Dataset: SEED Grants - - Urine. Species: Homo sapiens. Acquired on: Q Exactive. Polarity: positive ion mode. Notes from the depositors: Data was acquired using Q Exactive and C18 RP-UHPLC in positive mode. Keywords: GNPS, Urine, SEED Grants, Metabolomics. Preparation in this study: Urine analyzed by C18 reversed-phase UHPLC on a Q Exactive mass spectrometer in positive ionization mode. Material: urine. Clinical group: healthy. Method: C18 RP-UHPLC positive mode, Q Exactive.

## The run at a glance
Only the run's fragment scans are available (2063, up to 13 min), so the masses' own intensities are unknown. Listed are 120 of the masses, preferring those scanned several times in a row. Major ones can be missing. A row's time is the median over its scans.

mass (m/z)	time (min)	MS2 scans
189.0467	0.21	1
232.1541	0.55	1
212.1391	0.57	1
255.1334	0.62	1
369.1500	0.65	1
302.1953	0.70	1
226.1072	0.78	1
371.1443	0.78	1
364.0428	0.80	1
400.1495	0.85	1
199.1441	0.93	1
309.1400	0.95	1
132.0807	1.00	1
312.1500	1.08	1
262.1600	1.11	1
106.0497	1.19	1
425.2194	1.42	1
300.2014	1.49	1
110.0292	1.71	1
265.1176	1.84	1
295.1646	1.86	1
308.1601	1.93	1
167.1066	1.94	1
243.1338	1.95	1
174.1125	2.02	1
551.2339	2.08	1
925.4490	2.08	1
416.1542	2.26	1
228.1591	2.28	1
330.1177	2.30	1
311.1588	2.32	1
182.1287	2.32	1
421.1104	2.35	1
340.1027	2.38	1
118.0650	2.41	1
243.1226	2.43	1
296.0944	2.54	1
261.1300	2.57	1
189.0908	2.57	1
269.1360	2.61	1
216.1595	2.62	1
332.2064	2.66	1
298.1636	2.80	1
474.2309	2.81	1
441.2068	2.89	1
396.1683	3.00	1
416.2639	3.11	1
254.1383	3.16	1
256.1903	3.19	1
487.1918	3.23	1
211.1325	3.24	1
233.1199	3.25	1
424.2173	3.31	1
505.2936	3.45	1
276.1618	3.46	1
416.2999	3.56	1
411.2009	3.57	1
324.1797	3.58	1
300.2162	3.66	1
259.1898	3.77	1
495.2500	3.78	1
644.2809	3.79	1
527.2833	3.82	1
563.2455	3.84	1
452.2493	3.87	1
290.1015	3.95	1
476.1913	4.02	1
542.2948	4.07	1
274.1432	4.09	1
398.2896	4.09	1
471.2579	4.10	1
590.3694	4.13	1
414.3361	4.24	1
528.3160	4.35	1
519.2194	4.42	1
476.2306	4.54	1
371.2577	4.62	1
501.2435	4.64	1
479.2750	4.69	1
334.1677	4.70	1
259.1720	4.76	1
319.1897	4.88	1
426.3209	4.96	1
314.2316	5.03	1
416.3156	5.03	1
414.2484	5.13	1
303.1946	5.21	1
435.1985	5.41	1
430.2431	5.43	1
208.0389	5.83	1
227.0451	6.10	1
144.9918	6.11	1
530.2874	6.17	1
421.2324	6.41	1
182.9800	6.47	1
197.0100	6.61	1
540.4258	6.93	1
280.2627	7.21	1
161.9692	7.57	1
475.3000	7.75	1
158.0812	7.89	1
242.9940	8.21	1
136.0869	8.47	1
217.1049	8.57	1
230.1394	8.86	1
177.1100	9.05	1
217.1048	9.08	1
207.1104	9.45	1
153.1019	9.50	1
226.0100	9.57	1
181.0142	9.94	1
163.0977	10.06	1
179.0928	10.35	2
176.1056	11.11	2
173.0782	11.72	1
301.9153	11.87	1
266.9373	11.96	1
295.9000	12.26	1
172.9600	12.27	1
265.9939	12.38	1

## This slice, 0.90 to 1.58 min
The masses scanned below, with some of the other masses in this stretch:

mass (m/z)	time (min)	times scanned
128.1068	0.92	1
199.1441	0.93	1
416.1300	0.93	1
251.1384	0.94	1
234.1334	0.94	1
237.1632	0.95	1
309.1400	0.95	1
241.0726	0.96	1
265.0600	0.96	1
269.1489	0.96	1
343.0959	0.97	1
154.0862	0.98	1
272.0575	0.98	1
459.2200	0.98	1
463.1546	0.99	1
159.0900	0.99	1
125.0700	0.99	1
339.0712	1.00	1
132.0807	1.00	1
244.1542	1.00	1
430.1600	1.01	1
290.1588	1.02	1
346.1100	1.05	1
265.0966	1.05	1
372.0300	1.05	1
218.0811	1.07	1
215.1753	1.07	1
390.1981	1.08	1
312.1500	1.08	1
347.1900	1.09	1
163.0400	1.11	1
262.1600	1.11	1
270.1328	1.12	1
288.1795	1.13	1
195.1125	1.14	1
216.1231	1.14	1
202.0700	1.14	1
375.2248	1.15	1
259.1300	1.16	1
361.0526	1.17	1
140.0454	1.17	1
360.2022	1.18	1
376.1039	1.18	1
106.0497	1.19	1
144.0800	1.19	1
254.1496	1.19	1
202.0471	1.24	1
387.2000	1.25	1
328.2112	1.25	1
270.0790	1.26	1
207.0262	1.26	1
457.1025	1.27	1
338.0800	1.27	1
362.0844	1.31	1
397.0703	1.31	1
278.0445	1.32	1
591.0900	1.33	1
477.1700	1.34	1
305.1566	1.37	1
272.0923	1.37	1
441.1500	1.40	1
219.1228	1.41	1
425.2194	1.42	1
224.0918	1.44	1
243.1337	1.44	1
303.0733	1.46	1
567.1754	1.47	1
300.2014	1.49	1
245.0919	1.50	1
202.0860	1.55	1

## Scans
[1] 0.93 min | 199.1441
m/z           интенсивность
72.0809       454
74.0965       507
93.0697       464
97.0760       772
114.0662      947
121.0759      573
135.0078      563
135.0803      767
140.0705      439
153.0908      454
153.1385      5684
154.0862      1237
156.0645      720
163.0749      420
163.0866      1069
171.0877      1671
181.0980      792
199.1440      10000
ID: Composition C10H19N2O2+; not identified further.
Fragment ions:
72.0809 = C4H10N+
74.0965 = C4H12N+
93.0697 = C7H9+
97.0760 = C5H9N2+
121.0759 = C7H9N2+
135.0803 = C9H11O+
140.0705 = C7H10NO2+ (loss of C3H9N)
153.0908 = C9H13O2+ (loss of CH6N2)
153.1385 = C9H17N2+ (loss of CH2O2)
154.0862 = C8H12NO2+ (loss of C2H7N)
199.1440 = C10H19N2O2+ precursor

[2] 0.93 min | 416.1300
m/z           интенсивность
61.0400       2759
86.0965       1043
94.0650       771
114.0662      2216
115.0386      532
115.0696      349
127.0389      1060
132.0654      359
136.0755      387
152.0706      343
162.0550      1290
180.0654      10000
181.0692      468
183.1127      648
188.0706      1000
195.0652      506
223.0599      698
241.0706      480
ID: Tentative formulas, best first: C16H22N3O10+, score 0.65; C17H26N3O5S2+, score 0.20. If right, neutral C16H21N3O10, [M+H]+. Assuming C16H22N3O10+: assigned ions: 241.0706 C11H13O6+, 223.0599 C11H11O5+, 195.0652 C10H11O4+, 188.0706 C11H10NO2+, 183.1127 C9H15N2O2+, 180.0654 C9H10NO3+, 162.0550 C9H8NO2+, 127.0389 C6H7O3+, 115.0386 C5H7O3+, 114.0662 C4H8N3O+, 94.0650 C6H8N+, 86.0965 C5H12N+. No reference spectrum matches.

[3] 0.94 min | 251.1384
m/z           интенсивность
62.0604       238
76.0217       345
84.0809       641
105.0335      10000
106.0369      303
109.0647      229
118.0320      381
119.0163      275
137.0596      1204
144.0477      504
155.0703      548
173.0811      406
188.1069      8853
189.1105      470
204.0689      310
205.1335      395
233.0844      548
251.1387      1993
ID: [M+H]+ of C13H18N2O3, probably 2-amino-6-(phenylformamido)hexanoic acid, NC(CCCCNC(=O)c1ccccc1)C(=O)O.
Ranked candidates for C13H18N2O3 [M+H]+:
2-amino-6-(phenylformamido)hexanoic acid, NC(CCCCNC(=O)c1ccccc1)C(=O)O: 72%
6-amino-2-benzamidohexanoic acid, NCCCCC(NC(=O)c1ccccc1)C(=O)O: 5%
something else: 23%
Fragment ions:
84.0809 = C5H10N+
105.0335 = C7H5O+ benzoyl
137.0596 = C8H9O2+
155.0703 = C8H11O3+ (loss of C5H8N2)
188.1069 = C12H14NO+ (loss of CH5NO2)
251.1387 = C13H19N2O3+ precursor

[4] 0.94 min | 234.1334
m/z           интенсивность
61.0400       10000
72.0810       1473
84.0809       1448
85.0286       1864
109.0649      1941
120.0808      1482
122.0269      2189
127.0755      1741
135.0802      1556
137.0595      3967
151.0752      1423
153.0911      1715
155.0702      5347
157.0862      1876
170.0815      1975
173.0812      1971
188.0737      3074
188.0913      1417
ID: Ion C10H20NO5+, likely [M+NH4]+ of C10H16O5; structure open.
Fragment ions:
85.0286 = C4H5O2+
109.0649 = C7H9O+
127.0755 = C7H11O2+
135.0802 = C9H11O+
137.0595 = C8H9O2+
151.0752 = C9H11O2+
153.0911 = C9H13O2+
155.0702 = C8H11O3+
157.0862 = C8H13O3+ (loss of C2H7NO2)
170.0815 = C8H12NO3+
173.0812 = C8H13O4+ (loss of C2H7NO)
188.0913 = C8H14NO4+ (loss of C2H6O)

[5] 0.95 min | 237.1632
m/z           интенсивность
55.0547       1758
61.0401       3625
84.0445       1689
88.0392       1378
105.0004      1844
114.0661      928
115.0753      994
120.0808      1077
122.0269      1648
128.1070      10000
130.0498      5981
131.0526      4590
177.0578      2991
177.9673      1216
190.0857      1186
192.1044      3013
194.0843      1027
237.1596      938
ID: Losses from the precursor: C2H7N to 192.1044. By mass alone: 55.0547 C4H7+. No formula scored well. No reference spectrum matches.

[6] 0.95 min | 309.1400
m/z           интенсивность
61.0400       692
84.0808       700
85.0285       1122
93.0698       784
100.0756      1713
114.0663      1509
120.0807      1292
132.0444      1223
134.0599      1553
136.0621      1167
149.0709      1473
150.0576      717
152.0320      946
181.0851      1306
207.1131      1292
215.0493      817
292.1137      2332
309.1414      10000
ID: Ion C13H22N2NaO5+, likely [M+Na]+ of C13H22N2O5; structure open.
Fragment ions:
84.0808 = C5H10N+
85.0285 = C4H5O2+
93.0698 = C7H9+
100.0756 = C5H10NO+
120.0807 = C8H10N+
132.0444 = C8H6NO+
134.0599 = C8H8NO+
136.0621 = C7H8N2O+•
149.0709 = C8H9N2O+
152.0320 = C5H7NNaO3+
181.0851 = C10H13O3+
207.1131 = C11H15N2O2+
309.1414 = C13H22N2NaO5+ precursor

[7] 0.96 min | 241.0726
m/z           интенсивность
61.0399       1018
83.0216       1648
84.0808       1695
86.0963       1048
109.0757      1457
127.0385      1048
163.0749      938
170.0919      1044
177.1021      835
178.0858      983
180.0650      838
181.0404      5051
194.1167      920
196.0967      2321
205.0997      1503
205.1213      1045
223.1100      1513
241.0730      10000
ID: By mass alone: 109.0757 C6H9N2+, 86.0963 C5H12N+, 84.0808 C5H10N+. No formula scored well. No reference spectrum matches.

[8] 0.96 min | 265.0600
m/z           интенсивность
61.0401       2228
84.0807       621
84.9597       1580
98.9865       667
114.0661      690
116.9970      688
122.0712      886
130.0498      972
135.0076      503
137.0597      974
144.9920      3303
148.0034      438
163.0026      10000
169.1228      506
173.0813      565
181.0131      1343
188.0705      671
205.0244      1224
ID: By mass alone: 130.0498 C5H8NO3+, 122.0712 C6H8N3+, 114.0661 C4H8N3O+, 84.0807 C5H10N+. No formula scored well. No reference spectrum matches.

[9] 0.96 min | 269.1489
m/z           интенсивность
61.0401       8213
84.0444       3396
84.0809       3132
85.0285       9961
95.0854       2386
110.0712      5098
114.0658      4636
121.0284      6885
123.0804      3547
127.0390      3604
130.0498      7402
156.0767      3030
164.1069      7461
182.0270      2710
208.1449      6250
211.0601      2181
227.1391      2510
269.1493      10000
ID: Ion C13H21N2O4+, likely [M+H]+ of C13H20N2O4; structure open. Class: Carboxylic acids and derivatives.
Fragment ions:
84.0444 = C4H6NO+
84.0809 = C5H10N+
85.0285 = C4H5O2+
95.0854 = C7H11+
121.0284 = C7H5O2+
123.0804 = C8H11O+
127.0390 = C6H7O3+
130.0498 = C5H8NO3+
164.1069 = C10H14NO+
227.1391 = C11H19N2O3+ (loss of C2H2O)
269.1493 = C13H21N2O4+ precursor

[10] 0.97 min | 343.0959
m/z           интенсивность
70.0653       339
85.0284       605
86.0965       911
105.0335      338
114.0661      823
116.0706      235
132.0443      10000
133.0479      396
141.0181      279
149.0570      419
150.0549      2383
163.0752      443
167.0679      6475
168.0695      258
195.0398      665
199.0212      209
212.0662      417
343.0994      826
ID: By mass alone: 114.0661 C4H8N3O+, 86.0965 C5H12N+, 85.0284 C4H5O2+. No formula scored well. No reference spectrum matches.

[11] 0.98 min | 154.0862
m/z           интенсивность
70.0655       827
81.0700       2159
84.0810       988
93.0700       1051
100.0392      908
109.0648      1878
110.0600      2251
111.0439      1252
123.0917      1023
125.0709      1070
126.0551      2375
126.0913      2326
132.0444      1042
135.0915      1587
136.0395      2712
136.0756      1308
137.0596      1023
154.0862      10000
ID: Ion formula probably C8H12NO2+.
Fragment ions:
70.0655 = C4H8N+ (loss of C4H4O2)
81.0700 = C6H9+ (loss of C2H3NO2)
84.0810 = C5H10N+ (loss of C3H2O2)
93.0700 = C7H9+ (loss of CH3NO2)
100.0392 = C4H6NO2+ (loss of C4H6)
109.0648 = C7H9O+ (loss of CH3NO)
110.0600 = C6H8NO+ (loss of C2H4O)
111.0439 = C6H7O2+ (loss of C2H5N)
126.0551 = C6H8NO2+ (loss of C2H4)
126.0913 = C7H12NO+ (loss of CO)
136.0756 = C8H10NO+ (loss of H2O)
137.0596 = C8H9O2+ (loss of NH3)
154.0862 = C8H12NO2+ precursor

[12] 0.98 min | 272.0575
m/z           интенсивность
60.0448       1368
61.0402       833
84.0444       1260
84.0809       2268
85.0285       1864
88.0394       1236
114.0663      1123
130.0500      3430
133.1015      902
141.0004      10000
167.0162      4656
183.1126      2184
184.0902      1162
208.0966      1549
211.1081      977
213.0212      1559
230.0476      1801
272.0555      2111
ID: Losses from the precursor: C2H2O to 230.0476. By mass alone: 133.1015 C10H13+, 130.0500 C5H8NO3+, 88.0394 C3H6NO2+, 85.0285 C4H5O2+, 84.0809 C5H10N+, 84.0444 C4H6NO+, 60.0448 C2H6NO+. Tentative formulas, best first: C11H14NO5S+, score 0.22. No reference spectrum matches.

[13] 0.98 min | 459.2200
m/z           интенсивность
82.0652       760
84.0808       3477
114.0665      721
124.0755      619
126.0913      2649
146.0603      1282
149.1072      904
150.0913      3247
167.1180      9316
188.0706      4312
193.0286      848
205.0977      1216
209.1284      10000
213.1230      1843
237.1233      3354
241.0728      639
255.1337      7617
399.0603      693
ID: By mass alone: 167.1180 C9H15N2O+, 150.0913 C9H12NO+, 149.1072 C9H13N2+, 126.0913 C7H12NO+, 124.0755 C7H10NO+, 114.0665 C4H8N3O+, 84.0808 C5H10N+, 82.0652 C5H8N+. Tentative formulas, best first: C18H31N6O8+, score 0.11. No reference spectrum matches.

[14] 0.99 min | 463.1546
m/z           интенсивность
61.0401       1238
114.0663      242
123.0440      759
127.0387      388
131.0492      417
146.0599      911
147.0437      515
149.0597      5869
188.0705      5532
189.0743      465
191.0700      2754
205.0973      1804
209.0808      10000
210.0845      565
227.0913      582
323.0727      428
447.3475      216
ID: Tentative formulas, best first: C18H27N2O12+, score 0.54. If right, neutral C18H26N2O12, [M+H]+. Assuming C18H27N2O12+: fragment formulas: 323.0727 C10H15N2O10+, 227.0913 C11H15O5+, 209.0808 C11H13O4+, 205.0973 C11H13N2O2+, 191.0700 C11H11O3+, 188.0705 C11H10NO2+, 149.0597 C9H9O2+, 147.0437 C9H7O2+, 146.0599 C9H8NO+, 131.0492 C9H7O+, 123.0440 C7H7O2+. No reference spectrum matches.

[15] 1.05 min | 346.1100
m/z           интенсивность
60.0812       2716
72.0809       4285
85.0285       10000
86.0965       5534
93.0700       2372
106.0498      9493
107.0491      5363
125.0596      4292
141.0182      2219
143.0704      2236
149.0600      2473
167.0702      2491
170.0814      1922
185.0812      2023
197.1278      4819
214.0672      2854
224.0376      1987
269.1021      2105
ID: Losses from the precursor: C5H8O4 to 214.0672. By mass alone: 170.0814 C8H12NO3+, 143.0704 C7H11O3+, 141.0182 C6H5O4+, 125.0596 C7H9O2+, 107.0491 C7H7O+, 106.0498 C3H8NO3+, 93.0700 C7H9+, 86.0965 C5H12N+, 85.0285 C4H5O2+, 72.0809 C4H10N+, 60.0812 C3H10N+. Tentative formulas, best first: C18H20NO4S+, score 0.39. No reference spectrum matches.

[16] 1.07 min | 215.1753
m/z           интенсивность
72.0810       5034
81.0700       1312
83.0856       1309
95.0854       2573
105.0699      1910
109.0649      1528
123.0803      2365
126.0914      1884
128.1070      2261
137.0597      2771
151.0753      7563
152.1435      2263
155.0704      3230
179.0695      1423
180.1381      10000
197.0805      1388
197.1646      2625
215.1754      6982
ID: Ion C11H23N2O2+, likely [M+H]+ of C11H22N2O2; structure open.
Fragment ions:
72.0810 = C4H10N+
81.0700 = C6H9+
83.0856 = C6H11+
95.0854 = C7H11+
105.0699 = C8H9+
109.0649 = C7H9O+
123.0803 = C8H11O+
126.0914 = C7H12NO+ (loss of C4H11NO)
128.1070 = C7H14NO+ (loss of C4H9NO)
152.1435 = C10H18N+ (loss of CH5NO2)
180.1381 = C11H18NO+ (loss of H2O + NH3)
197.1646 = C11H21N2O+ (loss of H2O)
215.1754 = C11H23N2O2+ precursor

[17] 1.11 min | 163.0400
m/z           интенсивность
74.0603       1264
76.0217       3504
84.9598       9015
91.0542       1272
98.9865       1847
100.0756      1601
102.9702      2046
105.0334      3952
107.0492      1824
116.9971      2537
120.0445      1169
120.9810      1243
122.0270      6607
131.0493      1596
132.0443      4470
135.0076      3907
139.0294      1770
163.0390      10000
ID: Losses from the precursor: C2H6O to 116.9971. By mass alone: 107.0492 C7H7O+, 100.0756 C5H10NO+, 91.0542 C7H7+, 74.0603 C3H8NO+. No formula scored well. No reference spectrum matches.

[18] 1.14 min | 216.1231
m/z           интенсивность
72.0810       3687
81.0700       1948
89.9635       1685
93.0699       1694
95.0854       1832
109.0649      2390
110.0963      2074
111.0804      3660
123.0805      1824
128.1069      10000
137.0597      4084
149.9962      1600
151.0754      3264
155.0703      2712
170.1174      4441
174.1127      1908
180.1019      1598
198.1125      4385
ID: Ion C10H18NO4+, likely [M+H]+ of C10H17NO4; structure open.
Fragment ions:
72.0810 = C4H10N+
81.0700 = C6H9+
93.0699 = C7H9+
95.0854 = C7H11+
109.0649 = C7H9O+
110.0963 = C7H12N+
111.0804 = C7H11O+
123.0805 = C8H11O+ (loss of C2H7NO3)
128.1069 = C7H14NO+ (loss of C3H4O3)
137.0597 = C8H9O2+
151.0754 = C9H11O2+
155.0703 = C8H11O3+ (loss of C2H7NO)
170.1174 = C9H16NO2+ (loss of CH2O2)
174.1127 = C8H16NO3+ (loss of C2H2O)
180.1019 = C10H14NO2+ (loss of 2 H2O)
198.1125 = C10H16NO3+ (loss of H2O)

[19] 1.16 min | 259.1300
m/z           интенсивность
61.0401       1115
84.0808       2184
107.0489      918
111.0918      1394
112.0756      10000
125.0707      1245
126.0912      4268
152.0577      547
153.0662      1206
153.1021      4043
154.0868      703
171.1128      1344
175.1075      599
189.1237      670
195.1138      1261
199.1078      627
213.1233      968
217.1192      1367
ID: Ion C11H19N2O5+, likely [M+H]+ of C11H18N2O5; structure open.
Fragment ions:
84.0808 = C5H10N+
107.0489 = C7H7O+
111.0918 = C6H11N2+
112.0756 = C6H10NO+
125.0707 = C6H9N2O+
126.0912 = C7H12NO+
153.0662 = C7H9N2O2+
153.1021 = C8H13N2O+
154.0868 = C8H12NO2+
171.1128 = C8H15N2O2+ (loss of C3H4O3)
175.1075 = C7H15N2O3+ (loss of C4H4O2)
189.1237 = C8H17N2O3+ (loss of C3H2O2)
199.1078 = C9H15N2O3+ (loss of C2H4O2)
213.1233 = C10H17N2O3+ (loss of CH2O2)

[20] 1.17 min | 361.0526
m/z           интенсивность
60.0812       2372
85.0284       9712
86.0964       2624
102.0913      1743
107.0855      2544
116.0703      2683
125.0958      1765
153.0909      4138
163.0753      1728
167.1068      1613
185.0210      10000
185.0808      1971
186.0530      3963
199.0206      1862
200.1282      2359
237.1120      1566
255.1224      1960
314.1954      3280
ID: Losses from the precursor: C6H8O6 to 185.0210. By mass alone: 125.0958 C8H13O+, 116.0703 C5H10NO2+, 107.0855 C8H11+, 102.0913 C5H12NO+, 86.0964 C5H12N+, 85.0284 C4H5O2+, 60.0812 C3H10N+. No formula scored well. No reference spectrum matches.

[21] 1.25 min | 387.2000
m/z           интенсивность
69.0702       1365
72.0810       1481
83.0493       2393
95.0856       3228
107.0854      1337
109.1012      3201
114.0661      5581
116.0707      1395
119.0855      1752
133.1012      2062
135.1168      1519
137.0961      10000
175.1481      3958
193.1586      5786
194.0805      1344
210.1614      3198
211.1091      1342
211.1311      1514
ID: By mass alone: 137.0961 C9H13O+, 135.1168 C10H15+, 133.1012 C10H13+, 119.0855 C9H11+, 116.0707 C5H10NO2+, 114.0661 C4H8N3O+, 109.1012 C8H13+, 107.0854 C8H11+, 95.0856 C7H11+, 83.0493 C5H7O+, 72.0810 C4H10N+, 69.0702 C5H9+. No formula scored well. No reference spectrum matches.

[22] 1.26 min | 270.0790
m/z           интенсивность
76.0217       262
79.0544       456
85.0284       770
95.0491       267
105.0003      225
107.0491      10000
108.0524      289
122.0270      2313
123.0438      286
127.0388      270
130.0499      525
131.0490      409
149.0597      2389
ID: Ion C12H16NO4S+, likely [M+H]+ of C12H15NO4S; structure open.
Ranked candidates for C12H15NO4S [M+H]+:
NC(CSC(CC(=O)O)c1ccccc1)C(=O)O (in silico): 21%
something else: 79%
Fragment ions:
79.0544 = C6H7+
85.0284 = C4H5O2+
107.0491 = C7H7O+
122.0270 = C3H8NO2S+
130.0499 = C5H8NO3+
131.0490 = C9H7O+
149.0597 = C9H9O2+

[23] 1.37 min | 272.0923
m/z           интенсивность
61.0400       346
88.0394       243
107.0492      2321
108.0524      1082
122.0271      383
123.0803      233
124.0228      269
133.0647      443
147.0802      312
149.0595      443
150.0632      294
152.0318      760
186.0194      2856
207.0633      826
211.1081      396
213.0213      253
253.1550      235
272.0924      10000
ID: Ion C10H19NNaO4S+, likely [M+Na]+ of C10H19NO4S; structure open. Class: Carboxylic acids and derivatives.
Ranked candidates for C10H19NO4S [M+Na]+:
N-acetylfelinine*, CC(=O)NC(CSC(C)(C)CCO)C(=O)O: 29%
something else: 71%
Fragment ions:
88.0394 = C3H6NO2+
107.0492 = C7H7O+
122.0271 = C3H8NO2S+
123.0803 = C8H11O+
133.0647 = C9H9O+
147.0802 = C10H11O+
149.0595 = C9H9O2+
152.0318 = C5H7NNaO3+
186.0194 = C5H9NNaO3S+ (loss of C5H10O)
272.0924 = C10H19NNaO4S+ precursor

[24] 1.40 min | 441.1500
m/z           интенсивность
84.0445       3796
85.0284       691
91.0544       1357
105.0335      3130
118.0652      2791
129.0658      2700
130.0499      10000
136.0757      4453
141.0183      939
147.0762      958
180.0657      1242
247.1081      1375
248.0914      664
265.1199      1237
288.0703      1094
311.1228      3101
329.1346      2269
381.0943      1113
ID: Ion C19H25N2O10+, likely [M+H]+ of C19H24N2O10; structure open.
Fragment ions:
84.0445 = C4H6NO+
85.0284 = C4H5O2+
91.0544 = C7H7+
105.0335 = C7H5O+
118.0652 = C8H8N+
129.0658 = C5H9N2O2+
130.0499 = C5H8NO3+
136.0757 = C8H10NO+
141.0183 = C6H5O4+
147.0762 = C5H11N2O3+
180.0657 = C9H10NO3+
247.1081 = C13H15N2O3+
248.0914 = C13H14NO4+
288.0703 = C11H14NO8+
311.1228 = C14H19N2O6+
329.1346 = C14H21N2O7+
381.0943 = C16H17N2O9+ (loss of C3H8O)

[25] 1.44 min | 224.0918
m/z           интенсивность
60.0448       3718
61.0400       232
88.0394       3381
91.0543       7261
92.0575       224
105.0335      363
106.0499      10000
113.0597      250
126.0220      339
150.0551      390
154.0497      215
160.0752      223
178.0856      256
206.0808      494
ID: Composition C11H14NO4+; not identified further.
Fragment ions:
60.0448 = C2H6NO+
88.0394 = C3H6NO2+
91.0543 = C7H7+
106.0499 = C3H8NO3+
206.0808 = C11H12NO3+ (loss of H2O)

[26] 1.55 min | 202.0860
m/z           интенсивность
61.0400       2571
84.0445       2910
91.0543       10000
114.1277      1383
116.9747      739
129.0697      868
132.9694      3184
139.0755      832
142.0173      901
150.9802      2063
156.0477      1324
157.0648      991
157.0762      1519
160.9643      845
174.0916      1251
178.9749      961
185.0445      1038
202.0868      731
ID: Ion formula probably C12H12NO2+.
Fragment ions:
84.0445 = C4H6NO+
91.0543 = C7H7+
129.0697 = C10H9+ (loss of C2H3NO2)
157.0648 = C11H9O+ (loss of CH3NO)
174.0916 = C11H12NO+ (loss of CO)
202.0868 = C12H12NO2+ precursor

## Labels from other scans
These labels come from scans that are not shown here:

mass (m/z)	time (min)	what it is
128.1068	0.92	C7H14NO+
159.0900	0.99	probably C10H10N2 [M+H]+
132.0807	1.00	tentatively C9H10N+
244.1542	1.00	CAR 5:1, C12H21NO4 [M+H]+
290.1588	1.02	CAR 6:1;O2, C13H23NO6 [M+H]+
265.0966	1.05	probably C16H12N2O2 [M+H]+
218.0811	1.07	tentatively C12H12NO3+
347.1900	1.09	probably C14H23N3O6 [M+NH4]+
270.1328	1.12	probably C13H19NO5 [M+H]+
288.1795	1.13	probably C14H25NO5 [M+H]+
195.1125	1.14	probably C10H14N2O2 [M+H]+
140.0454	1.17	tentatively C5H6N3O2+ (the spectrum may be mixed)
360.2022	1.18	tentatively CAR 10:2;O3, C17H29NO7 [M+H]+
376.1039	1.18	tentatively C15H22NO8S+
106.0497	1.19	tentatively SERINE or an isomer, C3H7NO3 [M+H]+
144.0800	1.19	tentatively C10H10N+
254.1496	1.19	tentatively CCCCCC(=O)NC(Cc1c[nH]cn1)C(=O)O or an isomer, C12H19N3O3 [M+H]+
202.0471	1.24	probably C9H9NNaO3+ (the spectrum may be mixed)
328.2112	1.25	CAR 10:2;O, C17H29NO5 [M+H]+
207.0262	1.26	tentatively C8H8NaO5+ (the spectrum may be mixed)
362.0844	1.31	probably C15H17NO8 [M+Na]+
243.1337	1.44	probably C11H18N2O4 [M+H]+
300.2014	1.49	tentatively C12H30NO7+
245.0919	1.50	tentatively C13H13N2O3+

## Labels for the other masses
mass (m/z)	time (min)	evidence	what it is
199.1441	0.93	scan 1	C10H19N2O2+
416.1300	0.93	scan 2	not assigned
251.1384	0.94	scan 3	likely 2-amino-6-(phenylformamido)hexanoic acid, C13H18N2O3 [M+H]+
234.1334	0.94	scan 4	probably C10H16O5 [M+NH4]+
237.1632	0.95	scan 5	not assigned
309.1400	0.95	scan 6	probably C13H22N2O5 [M+Na]+
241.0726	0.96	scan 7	not assigned
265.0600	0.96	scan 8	not assigned
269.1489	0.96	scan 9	probably C13H20N2O4 [M+H]+
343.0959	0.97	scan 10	not assigned
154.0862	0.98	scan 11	tentatively C8H12NO2+
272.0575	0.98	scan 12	not assigned
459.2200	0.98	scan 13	not assigned
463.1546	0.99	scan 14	not assigned
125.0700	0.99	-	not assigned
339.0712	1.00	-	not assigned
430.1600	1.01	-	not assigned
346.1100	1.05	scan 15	not assigned
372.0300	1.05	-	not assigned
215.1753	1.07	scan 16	probably C11H22N2O2 [M+H]+
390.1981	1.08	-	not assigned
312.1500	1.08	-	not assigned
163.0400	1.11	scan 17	not assigned
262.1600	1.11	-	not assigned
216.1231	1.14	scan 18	probably C10H17NO4 [M+H]+
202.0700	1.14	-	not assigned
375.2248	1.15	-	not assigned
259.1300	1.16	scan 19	probably C11H18N2O5 [M+H]+
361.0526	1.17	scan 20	not assigned
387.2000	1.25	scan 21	not assigned
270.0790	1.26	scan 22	probably C12H15NO4S [M+H]+
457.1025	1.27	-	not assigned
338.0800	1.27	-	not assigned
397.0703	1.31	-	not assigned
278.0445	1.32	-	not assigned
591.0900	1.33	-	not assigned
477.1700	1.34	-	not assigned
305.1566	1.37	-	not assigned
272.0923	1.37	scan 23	probably C10H19NO4S [M+Na]+
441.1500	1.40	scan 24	probably C19H24N2O10 [M+H]+
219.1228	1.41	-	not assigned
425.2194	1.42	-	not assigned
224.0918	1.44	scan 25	C11H14NO4+
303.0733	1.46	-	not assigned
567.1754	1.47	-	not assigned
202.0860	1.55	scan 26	tentatively C12H12NO2+